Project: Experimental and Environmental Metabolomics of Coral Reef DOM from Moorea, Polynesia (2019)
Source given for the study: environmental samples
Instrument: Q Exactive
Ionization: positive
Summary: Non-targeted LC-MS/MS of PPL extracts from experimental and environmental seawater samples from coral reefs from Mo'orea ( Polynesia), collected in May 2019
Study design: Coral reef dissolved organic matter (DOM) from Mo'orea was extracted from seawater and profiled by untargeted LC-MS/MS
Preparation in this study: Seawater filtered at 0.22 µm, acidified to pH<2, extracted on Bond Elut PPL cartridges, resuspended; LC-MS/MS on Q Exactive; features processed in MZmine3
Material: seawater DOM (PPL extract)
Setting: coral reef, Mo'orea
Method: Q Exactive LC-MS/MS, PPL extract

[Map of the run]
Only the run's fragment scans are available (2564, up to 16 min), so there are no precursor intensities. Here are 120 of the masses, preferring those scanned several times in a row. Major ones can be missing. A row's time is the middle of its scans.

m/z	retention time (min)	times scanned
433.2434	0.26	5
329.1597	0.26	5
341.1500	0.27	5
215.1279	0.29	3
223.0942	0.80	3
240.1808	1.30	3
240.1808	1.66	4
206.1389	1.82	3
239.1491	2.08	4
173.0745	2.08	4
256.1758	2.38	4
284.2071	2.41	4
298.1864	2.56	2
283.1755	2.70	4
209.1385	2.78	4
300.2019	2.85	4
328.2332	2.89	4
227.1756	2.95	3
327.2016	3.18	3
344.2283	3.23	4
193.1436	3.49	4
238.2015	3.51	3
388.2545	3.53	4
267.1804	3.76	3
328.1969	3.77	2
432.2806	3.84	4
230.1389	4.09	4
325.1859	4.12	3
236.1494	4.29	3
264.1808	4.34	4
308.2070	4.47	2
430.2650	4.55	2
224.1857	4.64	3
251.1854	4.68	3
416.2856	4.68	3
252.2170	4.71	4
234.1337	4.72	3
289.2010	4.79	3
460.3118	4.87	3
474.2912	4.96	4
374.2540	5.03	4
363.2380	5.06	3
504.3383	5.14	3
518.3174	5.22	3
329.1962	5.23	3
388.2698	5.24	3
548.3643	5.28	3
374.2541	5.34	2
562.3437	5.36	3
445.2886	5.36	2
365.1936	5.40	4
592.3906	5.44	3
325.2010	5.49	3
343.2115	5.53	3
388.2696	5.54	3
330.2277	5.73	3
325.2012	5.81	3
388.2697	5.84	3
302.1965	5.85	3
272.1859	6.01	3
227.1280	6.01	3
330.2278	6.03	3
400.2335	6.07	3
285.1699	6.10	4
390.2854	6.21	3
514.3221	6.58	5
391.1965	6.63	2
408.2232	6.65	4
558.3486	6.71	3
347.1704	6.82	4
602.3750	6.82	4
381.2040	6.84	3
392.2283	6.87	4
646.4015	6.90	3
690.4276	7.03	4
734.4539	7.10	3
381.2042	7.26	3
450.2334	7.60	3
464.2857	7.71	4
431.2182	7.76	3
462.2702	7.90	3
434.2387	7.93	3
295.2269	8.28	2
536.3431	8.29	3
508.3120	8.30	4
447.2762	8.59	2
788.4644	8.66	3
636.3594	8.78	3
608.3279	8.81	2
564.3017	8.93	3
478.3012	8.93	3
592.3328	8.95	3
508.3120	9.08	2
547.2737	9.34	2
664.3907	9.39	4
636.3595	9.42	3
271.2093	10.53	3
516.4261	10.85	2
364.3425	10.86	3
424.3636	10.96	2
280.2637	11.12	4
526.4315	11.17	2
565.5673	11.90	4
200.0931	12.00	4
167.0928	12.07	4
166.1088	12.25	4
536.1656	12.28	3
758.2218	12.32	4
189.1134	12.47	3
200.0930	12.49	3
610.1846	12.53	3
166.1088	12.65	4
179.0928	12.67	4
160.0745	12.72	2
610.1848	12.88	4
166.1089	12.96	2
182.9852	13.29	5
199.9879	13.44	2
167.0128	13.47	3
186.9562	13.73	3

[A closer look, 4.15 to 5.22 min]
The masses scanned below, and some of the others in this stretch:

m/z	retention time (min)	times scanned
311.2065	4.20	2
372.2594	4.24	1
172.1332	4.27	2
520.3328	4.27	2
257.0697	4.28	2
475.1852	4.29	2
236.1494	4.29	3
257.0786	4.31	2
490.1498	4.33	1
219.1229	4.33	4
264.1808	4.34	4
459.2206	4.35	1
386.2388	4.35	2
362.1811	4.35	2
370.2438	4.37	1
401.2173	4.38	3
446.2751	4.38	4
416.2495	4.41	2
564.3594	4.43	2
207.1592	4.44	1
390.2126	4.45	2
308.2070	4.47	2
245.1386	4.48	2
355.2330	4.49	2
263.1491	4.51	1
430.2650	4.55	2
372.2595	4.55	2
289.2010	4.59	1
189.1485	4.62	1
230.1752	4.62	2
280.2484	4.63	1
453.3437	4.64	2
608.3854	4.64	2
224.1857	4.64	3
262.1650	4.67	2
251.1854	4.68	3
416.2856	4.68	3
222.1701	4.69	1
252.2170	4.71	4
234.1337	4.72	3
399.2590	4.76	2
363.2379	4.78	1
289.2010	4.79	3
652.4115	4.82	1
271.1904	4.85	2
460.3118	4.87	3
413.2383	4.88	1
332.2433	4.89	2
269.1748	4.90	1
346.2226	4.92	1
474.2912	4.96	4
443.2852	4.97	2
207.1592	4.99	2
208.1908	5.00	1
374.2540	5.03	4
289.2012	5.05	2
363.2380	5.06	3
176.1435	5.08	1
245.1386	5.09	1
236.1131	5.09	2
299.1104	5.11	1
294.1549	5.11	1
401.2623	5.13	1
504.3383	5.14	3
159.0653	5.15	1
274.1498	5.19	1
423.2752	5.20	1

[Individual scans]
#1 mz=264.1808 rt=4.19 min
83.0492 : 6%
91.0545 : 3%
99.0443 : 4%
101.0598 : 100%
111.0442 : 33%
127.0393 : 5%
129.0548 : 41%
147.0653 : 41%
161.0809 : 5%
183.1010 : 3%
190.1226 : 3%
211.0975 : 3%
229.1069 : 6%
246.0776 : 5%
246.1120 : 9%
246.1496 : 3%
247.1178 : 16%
Best ion formula, uncertain: C12H26NO5+.
Peak formulas, by exact mass: m/z 161.0809 C7H13O4+; m/z 147.0653 C6H11O4+; m/z 127.0393 C6H7O3+; m/z 111.0442 C6H7O2+; m/z 101.0598 C5H9O2+; m/z 83.0492 C5H7O+

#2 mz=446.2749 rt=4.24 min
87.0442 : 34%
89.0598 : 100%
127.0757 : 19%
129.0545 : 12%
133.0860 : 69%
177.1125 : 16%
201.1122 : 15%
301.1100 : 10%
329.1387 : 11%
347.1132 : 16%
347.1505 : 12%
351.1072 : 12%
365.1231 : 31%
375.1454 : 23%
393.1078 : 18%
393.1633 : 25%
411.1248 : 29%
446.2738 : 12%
Best ion formula, uncertain: C22H40NO8+.
Peak formulas, by exact mass: m/z 446.2738 precursor; m/z 201.1122 C10H17O4+; m/z 177.1125 C8H17O4+; m/z 133.0860 C6H13O3+; m/z 127.0757 C7H11O2+; m/z 89.0598 C4H9O2+; m/z 87.0442 C4H7O2+

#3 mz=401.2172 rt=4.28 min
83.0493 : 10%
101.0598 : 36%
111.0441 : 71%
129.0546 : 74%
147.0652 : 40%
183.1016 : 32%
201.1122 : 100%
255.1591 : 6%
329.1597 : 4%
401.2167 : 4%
The ion is C20H33O8+. Likely class: Carboxylic acids and derivatives.
Peak formulas, by exact mass: m/z 401.2167 precursor; m/z 329.1597 C16H25O7+; m/z 255.1591 C14H23O4+; m/z 201.1122 C10H17O4+; m/z 183.1016 C10H15O3+; m/z 147.0652 C6H11O4+; m/z 111.0441 C6H7O2+; m/z 101.0598 C5H9O2+; m/z 83.0493 C5H7O+

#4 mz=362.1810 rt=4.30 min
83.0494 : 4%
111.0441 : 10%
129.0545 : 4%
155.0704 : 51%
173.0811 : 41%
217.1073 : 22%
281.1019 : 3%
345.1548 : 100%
Ion C16H28NO8+, likely [M+NH4]+ of C16H24O8; structure open.
Peak formulas, by exact mass: m/z 345.1548 C16H25O8+; m/z 217.1073 C10H17O5+; m/z 173.0811 C8H13O4+; m/z 155.0704 C8H11O3+; m/z 111.0441 C6H7O2+; m/z 83.0494 C5H7O+
Candidates for C16H24O8 [M+NH4]+, with the chance of each: 1,4,11,14-tetraoxacycloicosane-5,10,15,20-tetrone, O=C1CCCCC(=O)OCCOC(=O)CCCCC(=O)OCCO1, p=0.44; 1,6,11,16-tetraoxacycloicosane-2,5,12,15-tetrone, O=C1CCC(=O)OCCCCOC(=O)CCC(=O)OCCCCO1, p=0.03; none of these, p=0.53

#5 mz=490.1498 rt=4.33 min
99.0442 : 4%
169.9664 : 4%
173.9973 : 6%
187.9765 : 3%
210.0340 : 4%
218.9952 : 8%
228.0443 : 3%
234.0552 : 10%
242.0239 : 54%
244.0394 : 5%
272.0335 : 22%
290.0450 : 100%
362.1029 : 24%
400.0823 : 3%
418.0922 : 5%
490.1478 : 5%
Probably not a sample metabolite as such: iron adduct ion, FeC17H37NO9Cl+.

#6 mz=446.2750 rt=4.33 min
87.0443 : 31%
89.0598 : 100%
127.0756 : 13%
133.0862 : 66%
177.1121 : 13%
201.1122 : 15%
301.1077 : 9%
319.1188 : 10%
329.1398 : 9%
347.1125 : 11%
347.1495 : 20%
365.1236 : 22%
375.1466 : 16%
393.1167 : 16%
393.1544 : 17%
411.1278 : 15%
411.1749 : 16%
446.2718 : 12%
Best ion formula, uncertain: C22H40NO8+.
Peak formulas, by exact mass: m/z 446.2718 precursor; m/z 201.1122 C10H17O4+; m/z 177.1121 C8H17O4+; m/z 133.0862 C6H13O3+; m/z 127.0756 C7H11O2+; m/z 89.0598 C4H9O2+; m/z 87.0443 C4H7O2+

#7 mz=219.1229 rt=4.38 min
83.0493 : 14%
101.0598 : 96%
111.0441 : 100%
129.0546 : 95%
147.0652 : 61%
Ion C10H19O5+, likely [M+H]+ of C10H18O5; structure open.
Peak formulas, by exact mass: m/z 147.0652 C6H11O4+; m/z 111.0441 C6H7O2+; m/z 101.0598 C5H9O2+; m/z 83.0493 C5H7O+

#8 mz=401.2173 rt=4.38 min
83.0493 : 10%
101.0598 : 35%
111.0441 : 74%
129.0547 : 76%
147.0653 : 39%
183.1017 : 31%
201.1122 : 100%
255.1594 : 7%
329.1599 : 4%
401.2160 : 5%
The ion is C20H33O8+. Likely class: Carboxylic acids and derivatives.
Peak formulas, by exact mass: m/z 401.2160 precursor; m/z 255.1594 C14H23O4+; m/z 201.1122 C10H17O4+; m/z 183.1017 C10H15O3+; m/z 147.0653 C6H11O4+; m/z 111.0441 C6H7O2+; m/z 101.0598 C5H9O2+; m/z 83.0493 C5H7O+

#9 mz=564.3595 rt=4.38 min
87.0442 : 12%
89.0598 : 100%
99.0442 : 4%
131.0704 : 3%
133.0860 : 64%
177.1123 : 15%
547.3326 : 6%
[M+NH4]+, C24H50O13, OCCOCCOCCOCCOCCOCCOCCOCCOCCOCCOCCOCCO, dodecaethylene glycol [level 2]. Belongs to Organooxygen compounds.
Peak formulas, by exact mass: m/z 547.3326 C24H51O13+; m/z 177.1123 C8H17O4+; m/z 133.0860 C6H13O3+; m/z 131.0704 C6H11O3+; m/z 89.0598 C4H9O2+; m/z 87.0442 C4H7O2+

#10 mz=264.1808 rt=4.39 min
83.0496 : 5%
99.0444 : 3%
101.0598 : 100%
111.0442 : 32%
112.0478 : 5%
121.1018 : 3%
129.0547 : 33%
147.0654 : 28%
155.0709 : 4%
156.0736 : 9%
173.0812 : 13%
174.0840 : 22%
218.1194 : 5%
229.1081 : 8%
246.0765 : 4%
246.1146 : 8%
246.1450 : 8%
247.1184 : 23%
Ion C12H26NO5+, likely [M+NH4]+ of C12H22O5; structure open.
Peak formulas, by exact mass: m/z 147.0654 C6H11O4+; m/z 111.0442 C6H7O2+; m/z 101.0598 C5H9O2+; m/z 83.0496 C5H7O+

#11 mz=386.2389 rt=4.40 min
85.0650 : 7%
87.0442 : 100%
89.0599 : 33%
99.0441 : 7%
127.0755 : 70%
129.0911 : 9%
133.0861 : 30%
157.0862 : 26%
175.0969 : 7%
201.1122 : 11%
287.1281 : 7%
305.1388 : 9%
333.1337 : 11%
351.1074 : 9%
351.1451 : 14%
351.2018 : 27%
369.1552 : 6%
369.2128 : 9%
Ion C16H36NO9+, likely [M+NH4]+ of C16H32O9; structure open.
Peak formulas, by exact mass: m/z 369.2128 C16H33O9+; m/z 351.2018 C16H31O8+; m/z 201.1122 C10H17O4+; m/z 175.0969 C8H15O4+; m/z 157.0862 C8H13O3+; m/z 133.0861 C6H13O3+; m/z 129.0911 C7H13O2+; m/z 127.0755 C7H11O2+; m/z 99.0441 C5H7O2+; m/z 89.0599 C4H9O2+; m/z 87.0442 C4H7O2+; m/z 85.0650 C5H9O+

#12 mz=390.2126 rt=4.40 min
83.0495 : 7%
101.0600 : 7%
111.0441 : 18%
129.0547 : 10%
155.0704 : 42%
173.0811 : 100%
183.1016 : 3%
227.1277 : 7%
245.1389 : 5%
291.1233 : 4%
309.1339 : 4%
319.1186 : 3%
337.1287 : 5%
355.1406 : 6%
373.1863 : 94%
Ion C18H32NO8+, likely [M+NH4]+ of C18H28O8; structure open. Likely class: Carboxylic acids and derivatives.
Peak formulas, by exact mass: m/z 373.1863 C18H29O8+; m/z 245.1389 C12H21O5+; m/z 227.1277 C12H19O4+; m/z 173.0811 C8H13O4+; m/z 155.0704 C8H11O3+; m/z 111.0441 C6H7O2+; m/z 101.0600 C5H9O2+; m/z 83.0495 C5H7O+
Candidates for C18H28O8 [M+NH4]+, with the chance of each: O=C1CCCCC(=O)OCCOC(=O)CCCCC(=O)OCCCCO1 (in silico), p=0.11; none of these, p=0.89

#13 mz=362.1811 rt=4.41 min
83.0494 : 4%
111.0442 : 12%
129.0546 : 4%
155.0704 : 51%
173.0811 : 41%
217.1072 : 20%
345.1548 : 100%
Ion C16H28NO8+, likely [M+NH4]+ of C16H24O8; structure open. Likely class: Carboxylic acids and derivatives.
Peak formulas, by exact mass: m/z 345.1548 C16H25O8+; m/z 217.1072 C10H17O5+; m/z 173.0811 C8H13O4+; m/z 155.0704 C8H11O3+; m/z 111.0442 C6H7O2+
Candidates for C16H24O8 [M+NH4]+, with the chance of each: 1,4,11,14-tetraoxacycloicosane-5,10,15,20-tetrone, O=C1CCCCC(=O)OCCOC(=O)CCCCC(=O)OCCO1, p=0.44; 1,6,11,16-tetraoxacycloicosane-2,5,12,15-tetrone, O=C1CCC(=O)OCCCCOC(=O)CCC(=O)OCCCCO1, p=0.03; none of these, p=0.53

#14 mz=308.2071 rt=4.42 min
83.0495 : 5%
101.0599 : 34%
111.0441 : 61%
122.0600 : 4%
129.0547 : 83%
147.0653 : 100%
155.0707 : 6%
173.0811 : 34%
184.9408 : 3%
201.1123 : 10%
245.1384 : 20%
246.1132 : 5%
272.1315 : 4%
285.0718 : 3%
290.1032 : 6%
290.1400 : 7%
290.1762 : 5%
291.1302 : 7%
Ion C14H30NO6+, likely [M+NH4]+ of C14H26O6; structure open.
Peak formulas, by exact mass: m/z 245.1384 C12H21O5+; m/z 155.0707 C8H11O3+; m/z 147.0653 C6H11O4+; m/z 111.0441 C6H7O2+; m/z 101.0599 C5H9O2+; m/z 83.0495 C5H7O+
Candidates for C14H26O6 [M+NH4]+, with the chance of each: AA-BD2 linear, O=C(CCCCC(=O)OCCCCO)OCCCCO, p=0.08; bis(1-hydroxybutyl) hexanedioate, CCCC(O)OC(=O)CCCCC(=O)OC(O)CCC, p=0.05; none of these, p=0.87

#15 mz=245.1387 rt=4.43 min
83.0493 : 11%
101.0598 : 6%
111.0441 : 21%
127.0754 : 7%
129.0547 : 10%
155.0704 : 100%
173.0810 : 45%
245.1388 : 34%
The ion is C12H21O5+.
Peak formulas, by exact mass: m/z 245.1388 precursor; m/z 173.0810 C8H13O4+; m/z 155.0704 C8H11O3+; m/z 127.0754 C7H11O2+; m/z 111.0441 C6H7O2+; m/z 101.0598 C5H9O2+; m/z 83.0493 C5H7O+

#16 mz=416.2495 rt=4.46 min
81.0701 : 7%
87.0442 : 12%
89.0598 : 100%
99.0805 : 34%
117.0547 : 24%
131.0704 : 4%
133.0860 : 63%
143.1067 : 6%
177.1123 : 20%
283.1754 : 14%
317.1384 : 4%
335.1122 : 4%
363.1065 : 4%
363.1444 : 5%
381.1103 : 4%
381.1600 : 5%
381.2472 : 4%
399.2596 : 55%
Ion C17H38NO10+, likely [M+NH4]+ of C17H34O10; structure open.
Peak formulas, by exact mass: m/z 283.1754 C12H27O7+; m/z 177.1123 C8H17O4+; m/z 143.1067 C8H15O2+; m/z 133.0860 C6H13O3+; m/z 117.0547 C5H9O3+; m/z 99.0805 C6H11O+; m/z 89.0598 C4H9O2+; m/z 87.0442 C4H7O2+; m/z 81.0701 C6H9+
Candidates for C17H34O10 [M+NH4]+, with the chance of each: O=C(O)CCOCCOCCOCCOCCOCCOCCOCCO, p=0.09; COC(=O)COCCOCCOCCOCCOCCOCCOCCO, p=0.09; none of these, p=0.82

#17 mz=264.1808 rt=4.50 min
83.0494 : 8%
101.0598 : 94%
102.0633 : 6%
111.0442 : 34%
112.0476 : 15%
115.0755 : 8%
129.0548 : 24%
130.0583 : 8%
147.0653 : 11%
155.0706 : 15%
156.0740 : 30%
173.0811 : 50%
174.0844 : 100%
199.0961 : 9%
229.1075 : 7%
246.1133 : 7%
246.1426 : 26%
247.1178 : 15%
Ion C12H26NO5+, likely [M+NH4]+ of C12H22O5; structure open. Some main peaks are unassigned, so the spectrum may be mixed.

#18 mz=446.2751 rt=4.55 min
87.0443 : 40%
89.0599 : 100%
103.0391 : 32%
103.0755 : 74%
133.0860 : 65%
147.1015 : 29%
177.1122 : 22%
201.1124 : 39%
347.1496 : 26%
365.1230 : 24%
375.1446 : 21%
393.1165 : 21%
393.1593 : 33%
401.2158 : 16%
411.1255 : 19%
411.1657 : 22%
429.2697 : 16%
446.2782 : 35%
Best ion formula, uncertain: C22H40NO8+.
Peak formulas, by exact mass: m/z 446.2782 precursor; m/z 201.1124 C10H17O4+; m/z 177.1122 C8H17O4+; m/z 147.1015 C7H15O3+; m/z 133.0860 C6H13O3+; m/z 103.0755 C5H11O2+; m/z 103.0391 C4H7O3+; m/z 89.0599 C4H9O2+; m/z 87.0443 C4H7O2+

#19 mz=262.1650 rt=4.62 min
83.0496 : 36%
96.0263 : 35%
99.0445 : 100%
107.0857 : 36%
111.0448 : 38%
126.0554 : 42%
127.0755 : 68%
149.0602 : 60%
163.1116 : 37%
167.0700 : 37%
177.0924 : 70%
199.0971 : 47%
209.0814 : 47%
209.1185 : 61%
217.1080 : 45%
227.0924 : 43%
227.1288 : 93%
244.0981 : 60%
Best ion formula, uncertain: C12H24NO5+.
Peak formulas, by exact mass: m/z 227.1288 C12H19O4+; m/z 217.1080 C10H17O5+; m/z 199.0971 C10H15O4+; m/z 167.0700 C9H11O3+; m/z 163.1116 C11H15O+; m/z 149.0602 C9H9O2+; m/z 127.0755 C7H11O2+; m/z 126.0554 C6H8NO2+; m/z 111.0448 C6H7O2+; m/z 107.0857 C8H11+; m/z 99.0445 C5H7O2+; m/z 83.0496 C5H7O+

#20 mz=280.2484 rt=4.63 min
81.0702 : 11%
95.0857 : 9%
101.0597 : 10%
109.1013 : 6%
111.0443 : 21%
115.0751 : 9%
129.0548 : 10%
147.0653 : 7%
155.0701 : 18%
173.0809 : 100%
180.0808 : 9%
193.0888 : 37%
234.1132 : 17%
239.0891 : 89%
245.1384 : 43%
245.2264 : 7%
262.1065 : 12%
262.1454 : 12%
Unassigned.

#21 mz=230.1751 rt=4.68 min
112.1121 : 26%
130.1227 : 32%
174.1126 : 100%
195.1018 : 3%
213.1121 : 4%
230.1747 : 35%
[M+H]+ of C12H23NO3, probably Icaridin, CCC(C)OC(=O)N1CCCCC1CCO.
Peak formulas, by exact mass: m/z 230.1747 precursor; m/z 174.1126 C8H16NO3+; m/z 130.1227 C7H16NO+; m/z 112.1121 C7H14N+
Candidates for C12H23NO3 [M+H]+, with the chance of each: Icaridin, CCC(C)OC(=O)N1CCCCC1CCO, p=0.81; none of these, p=0.19

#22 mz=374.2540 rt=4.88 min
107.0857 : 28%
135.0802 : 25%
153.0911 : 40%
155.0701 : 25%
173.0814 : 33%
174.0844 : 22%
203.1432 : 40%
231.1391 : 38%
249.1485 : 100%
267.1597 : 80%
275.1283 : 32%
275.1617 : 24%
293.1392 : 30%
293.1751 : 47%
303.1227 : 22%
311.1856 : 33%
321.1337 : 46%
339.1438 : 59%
Probably not a sample metabolite as such: calcium adduct ion, CaC14H39N4O3Na+.

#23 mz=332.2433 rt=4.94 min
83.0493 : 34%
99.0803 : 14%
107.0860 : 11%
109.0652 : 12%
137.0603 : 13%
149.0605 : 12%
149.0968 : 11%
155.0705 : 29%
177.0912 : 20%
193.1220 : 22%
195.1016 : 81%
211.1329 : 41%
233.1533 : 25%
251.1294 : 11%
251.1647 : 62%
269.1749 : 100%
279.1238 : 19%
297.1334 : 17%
Ion C17H34NO5+, likely [M+NH4]+ of C17H30O5; structure open.
Peak formulas, by exact mass: m/z 269.1749 C15H25O4+; m/z 251.1647 C15H23O3+; m/z 233.1533 C15H21O2+; m/z 177.0912 C11H13O2+; m/z 155.0705 C8H11O3+; m/z 149.0968 C10H13O+; m/z 149.0605 C9H9O2+; m/z 137.0603 C8H9O2+; m/z 109.0652 C7H9O+; m/z 107.0860 C8H11+; m/z 99.0803 C6H11O+; m/z 83.0493 C5H7O+

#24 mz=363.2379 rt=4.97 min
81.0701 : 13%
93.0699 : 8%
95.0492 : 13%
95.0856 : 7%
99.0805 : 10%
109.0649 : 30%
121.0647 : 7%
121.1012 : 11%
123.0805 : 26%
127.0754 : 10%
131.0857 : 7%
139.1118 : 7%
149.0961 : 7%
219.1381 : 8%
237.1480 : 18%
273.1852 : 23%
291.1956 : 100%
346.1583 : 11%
Ion C18H35O7+, likely [M+H]+ of C18H34O7; structure open.
Peak formulas, by exact mass: m/z 291.1956 C18H27O3+; m/z 273.1852 C18H25O2+; m/z 149.0961 C10H13O+; m/z 139.1118 C9H15O+; m/z 131.0857 C10H11+; m/z 127.0754 C7H11O2+; m/z 123.0805 C8H11O+; m/z 121.1012 C9H13+; m/z 121.0647 C8H9O+; m/z 109.0649 C7H9O+; m/z 99.0805 C6H11O+; m/z 95.0856 C7H11+; m/z 95.0492 C6H7O+; m/z 93.0699 C7H9+; m/z 81.0701 C6H9+

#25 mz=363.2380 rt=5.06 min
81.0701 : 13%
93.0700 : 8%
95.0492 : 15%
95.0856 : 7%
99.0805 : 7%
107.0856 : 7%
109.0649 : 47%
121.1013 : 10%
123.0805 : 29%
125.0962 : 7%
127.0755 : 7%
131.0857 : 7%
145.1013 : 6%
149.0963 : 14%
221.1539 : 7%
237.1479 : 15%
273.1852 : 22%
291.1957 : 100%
Ion C18H35O7+, likely [M+H]+ of C18H34O7; structure open.
Peak formulas, by exact mass: m/z 291.1957 C18H27O3+; m/z 273.1852 C18H25O2+; m/z 149.0963 C10H13O+; m/z 145.1013 C11H13+; m/z 131.0857 C10H11+; m/z 127.0755 C7H11O2+; m/z 125.0962 C8H13O+; m/z 123.0805 C8H11O+; m/z 121.1013 C9H13+; m/z 109.0649 C7H9O+; m/z 107.0856 C8H11+; m/z 99.0805 C6H11O+; m/z 95.0856 C7H11+; m/z 95.0492 C6H7O+; m/z 93.0700 C7H9+; m/z 81.0701 C6H9+

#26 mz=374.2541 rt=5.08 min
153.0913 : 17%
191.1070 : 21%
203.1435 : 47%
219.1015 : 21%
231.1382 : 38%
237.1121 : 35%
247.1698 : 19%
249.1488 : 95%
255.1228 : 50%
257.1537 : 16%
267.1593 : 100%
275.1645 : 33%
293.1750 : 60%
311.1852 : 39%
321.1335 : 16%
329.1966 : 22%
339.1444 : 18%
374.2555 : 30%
Probably not a sample metabolite as such: calcium adduct ion, CaC14H39N4O3Na+.

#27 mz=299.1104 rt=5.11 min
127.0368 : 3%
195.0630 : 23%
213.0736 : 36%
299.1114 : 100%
Ion C12H20NaO7+, likely [M+Na]+ of C12H20O7; structure open.
Peak formulas, by exact mass: m/z 299.1114 precursor; m/z 213.0736 C8H14NaO5+; m/z 195.0630 C8H12NaO4+; m/z 127.0368 C4H8NaO3+
Candidates for C12H20O7 [M+Na]+, with the chance of each: 3R-[3R-(3R-Hydroxybutyryloxy)-butyryloxy)buteric acid, CC(O)CC(=O)OC(C)CC(=O)OC(C)CC(=O)O, p=0.49; none of these, p=0.51

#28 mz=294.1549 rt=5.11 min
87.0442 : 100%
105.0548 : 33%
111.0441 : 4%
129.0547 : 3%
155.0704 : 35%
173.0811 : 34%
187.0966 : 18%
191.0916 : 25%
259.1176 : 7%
Appears at about the same time as scan 27, and together they fit one molecule, C12H20O7, as [M+Na]+ there and [M+NH4]+ here. [M+NH4]+ of C12H20O7; best candidate, uncertain: 3R-[3R-(3R-Hydroxybutyryloxy)-butyryloxy)buteric acid, CC(O)CC(=O)OC(C)CC(=O)OC(C)CC(=O)O. Likely class: Carboxylic acids and derivatives.
Peak formulas, by exact mass: m/z 259.1176 C12H19O6+; m/z 191.0916 C8H15O5+; m/z 187.0966 C9H15O4+; m/z 173.0811 C8H13O4+; m/z 155.0704 C8H11O3+; m/z 111.0441 C6H7O2+; m/z 105.0548 C4H9O3+; m/z 87.0442 C4H7O2+
Candidates for C12H20O7 [M+NH4]+, with the chance of each: 3R-[3R-(3R-Hydroxybutyryloxy)-butyryloxy)buteric acid, CC(O)CC(=O)OC(C)CC(=O)OC(C)CC(=O)O, p=0.70; none of these, p=0.30

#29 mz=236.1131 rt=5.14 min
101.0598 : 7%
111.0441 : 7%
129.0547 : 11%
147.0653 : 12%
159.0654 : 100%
[M+NH4]+ of C9H14O6; best candidate, uncertain: triacetin, CC(=O)OCC(COC(C)=O)OC(C)=O.
Peak formulas, by exact mass: m/z 159.0654 C7H11O4+; m/z 147.0653 C6H11O4+; m/z 111.0441 C6H7O2+; m/z 101.0598 C5H9O2+
Candidates for C9H14O6 [M+NH4]+, with the chance of each: triacetin, CC(=O)OCC(COC(C)=O)OC(C)=O, p=0.68; 1,1-diacetyloxypropan-2-yl acetate, CC(=O)OC(C)C(OC(C)=O)OC(C)=O, p=0.04; none of these, p=0.28

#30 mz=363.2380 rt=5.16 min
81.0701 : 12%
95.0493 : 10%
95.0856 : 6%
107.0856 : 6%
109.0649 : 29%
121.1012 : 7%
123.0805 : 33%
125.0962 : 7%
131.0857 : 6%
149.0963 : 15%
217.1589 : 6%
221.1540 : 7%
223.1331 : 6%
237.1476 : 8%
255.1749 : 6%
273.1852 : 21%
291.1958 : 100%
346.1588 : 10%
Ion C18H35O7+, likely [M+H]+ of C18H34O7; structure open.
Peak formulas, by exact mass: m/z 291.1958 C18H27O3+; m/z 273.1852 C18H25O2+; m/z 217.1589 C15H21O+; m/z 149.0963 C10H13O+; m/z 131.0857 C10H11+; m/z 125.0962 C8H13O+; m/z 123.0805 C8H11O+; m/z 121.1012 C9H13+; m/z 109.0649 C7H9O+; m/z 107.0856 C8H11+; m/z 95.0856 C7H11+; m/z 95.0493 C6H7O+; m/z 81.0701 C6H9+

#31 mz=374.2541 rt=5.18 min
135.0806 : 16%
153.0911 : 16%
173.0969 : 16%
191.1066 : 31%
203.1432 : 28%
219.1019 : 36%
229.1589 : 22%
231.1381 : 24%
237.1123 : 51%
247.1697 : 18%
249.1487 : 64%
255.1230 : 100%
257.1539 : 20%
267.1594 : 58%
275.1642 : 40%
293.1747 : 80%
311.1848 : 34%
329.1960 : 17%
Probably not a sample metabolite as such: calcium adduct ion, CaC14H39N4O3Na+.

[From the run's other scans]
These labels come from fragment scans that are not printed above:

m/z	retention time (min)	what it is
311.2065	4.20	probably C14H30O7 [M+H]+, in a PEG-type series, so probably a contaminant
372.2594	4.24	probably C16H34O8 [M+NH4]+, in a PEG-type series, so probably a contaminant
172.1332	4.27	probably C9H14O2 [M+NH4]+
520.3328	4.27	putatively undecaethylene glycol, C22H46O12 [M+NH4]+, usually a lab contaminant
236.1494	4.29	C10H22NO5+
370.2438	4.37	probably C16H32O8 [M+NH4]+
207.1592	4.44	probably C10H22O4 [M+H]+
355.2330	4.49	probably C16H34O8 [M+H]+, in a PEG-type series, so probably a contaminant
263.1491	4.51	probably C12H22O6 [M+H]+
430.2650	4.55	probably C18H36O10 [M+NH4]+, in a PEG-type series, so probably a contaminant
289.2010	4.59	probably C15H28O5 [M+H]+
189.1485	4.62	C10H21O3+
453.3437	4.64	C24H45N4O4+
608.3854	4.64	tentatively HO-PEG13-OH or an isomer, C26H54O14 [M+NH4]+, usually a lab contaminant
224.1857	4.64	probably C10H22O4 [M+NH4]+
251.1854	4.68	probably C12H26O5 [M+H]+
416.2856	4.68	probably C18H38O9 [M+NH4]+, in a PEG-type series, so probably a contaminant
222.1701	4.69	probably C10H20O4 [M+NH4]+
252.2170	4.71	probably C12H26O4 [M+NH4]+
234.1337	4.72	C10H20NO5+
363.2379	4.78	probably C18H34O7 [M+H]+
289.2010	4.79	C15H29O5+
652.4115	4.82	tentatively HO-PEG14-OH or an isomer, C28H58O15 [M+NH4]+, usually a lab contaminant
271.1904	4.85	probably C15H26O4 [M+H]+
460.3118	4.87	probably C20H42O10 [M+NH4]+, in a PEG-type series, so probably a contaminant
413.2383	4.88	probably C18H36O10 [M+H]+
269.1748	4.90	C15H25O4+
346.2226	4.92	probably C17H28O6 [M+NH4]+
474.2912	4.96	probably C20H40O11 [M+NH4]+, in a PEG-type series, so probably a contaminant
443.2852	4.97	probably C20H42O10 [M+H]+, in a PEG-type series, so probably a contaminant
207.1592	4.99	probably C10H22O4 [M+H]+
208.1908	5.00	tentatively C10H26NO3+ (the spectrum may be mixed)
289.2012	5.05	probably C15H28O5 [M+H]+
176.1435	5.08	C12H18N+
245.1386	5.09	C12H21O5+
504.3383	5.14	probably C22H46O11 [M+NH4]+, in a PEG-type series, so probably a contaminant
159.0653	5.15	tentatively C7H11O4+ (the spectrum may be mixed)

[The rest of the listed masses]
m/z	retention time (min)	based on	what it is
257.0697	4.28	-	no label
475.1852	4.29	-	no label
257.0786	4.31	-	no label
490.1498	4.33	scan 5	probably an iron adduct ion
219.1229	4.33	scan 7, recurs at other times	probably C10H18O5 [M+H]+ (perhaps background, or a peak's tail)
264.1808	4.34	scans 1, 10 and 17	probably C12H22O5 [M+NH4]+
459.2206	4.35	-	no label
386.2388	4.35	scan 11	probably C16H32O9 [M+NH4]+, in a PEG-type series, so probably a contaminant
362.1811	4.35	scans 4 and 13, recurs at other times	probably C16H24O8 [M+NH4]+ (perhaps background, or a peak's tail)
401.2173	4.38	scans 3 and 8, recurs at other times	C20H33O8+ (perhaps background, or a peak's tail)
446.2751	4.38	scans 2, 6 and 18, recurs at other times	tentatively C22H40NO8+ (perhaps background, or a peak's tail)
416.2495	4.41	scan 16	probably C17H34O10 [M+NH4]+
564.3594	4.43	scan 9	putatively dodecaethylene glycol, C24H50O13 [M+NH4]+, usually a lab contaminant
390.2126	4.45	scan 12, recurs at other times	probably C18H28O8 [M+NH4]+ (perhaps background, or a peak's tail)
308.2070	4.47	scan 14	probably C14H26O6 [M+NH4]+
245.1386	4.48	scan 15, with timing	probably [M+H-H2O]+ of the molecule that gives 263.1491 (C12H22O6)
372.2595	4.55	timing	probably [M+NH4]+ of the molecule that gives 355.2330 (C16H34O8), in a PEG-type series, so probably a contaminant
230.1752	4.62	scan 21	likely Icaridin, C12H23NO3 [M+H]+
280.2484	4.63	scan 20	no label
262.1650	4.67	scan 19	tentatively C12H24NO5+
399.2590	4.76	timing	probably [M+H]+ of the molecule that gives 416.2856 (C18H38O9), in a PEG-type series, so probably a contaminant
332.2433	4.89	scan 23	probably C17H30O5 [M+NH4]+
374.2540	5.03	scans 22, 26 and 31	probably a calcium adduct ion
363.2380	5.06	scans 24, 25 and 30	probably C18H34O7 [M+H]+
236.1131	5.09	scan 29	tentatively triacetin, C9H14O6 [M+NH4]+
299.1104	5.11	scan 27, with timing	probably [M+Na]+ of the molecule that gives 294.1549 (C12H20O7)
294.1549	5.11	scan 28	tentatively 3R-[3R-(3R-Hydroxybutyryloxy)-butyryloxy)buteric acid, C12H20O7 [M+NH4]+
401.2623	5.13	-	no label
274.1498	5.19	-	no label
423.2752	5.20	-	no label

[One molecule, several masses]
- At 4.49 min, 2 masses probably come from one molecule, C16H34O8, in a PEG-type series, so probably a contaminant: 355.2330 [M+H]+ and 372.2595 [M+NH4]+.
- At 4.51 min, 2 masses probably come from one molecule, C12H22O6: 263.1491 [M+H]+ and 245.1386 [M+H-H2O]+.
- At 4.68 min, 2 masses probably come from one molecule, C18H38O9, in a PEG-type series, so probably a contaminant: 416.2856 [M+NH4]+ and 399.2590 [M+H]+.
- At 5.11 min, 2 masses probably come from one molecule, tentatively 3R-[3R-(3R-Hydroxybutyryloxy)-butyryloxy)buteric acid (C12H20O7): 294.1549 [M+NH4]+ and 299.1104 [M+Na]+.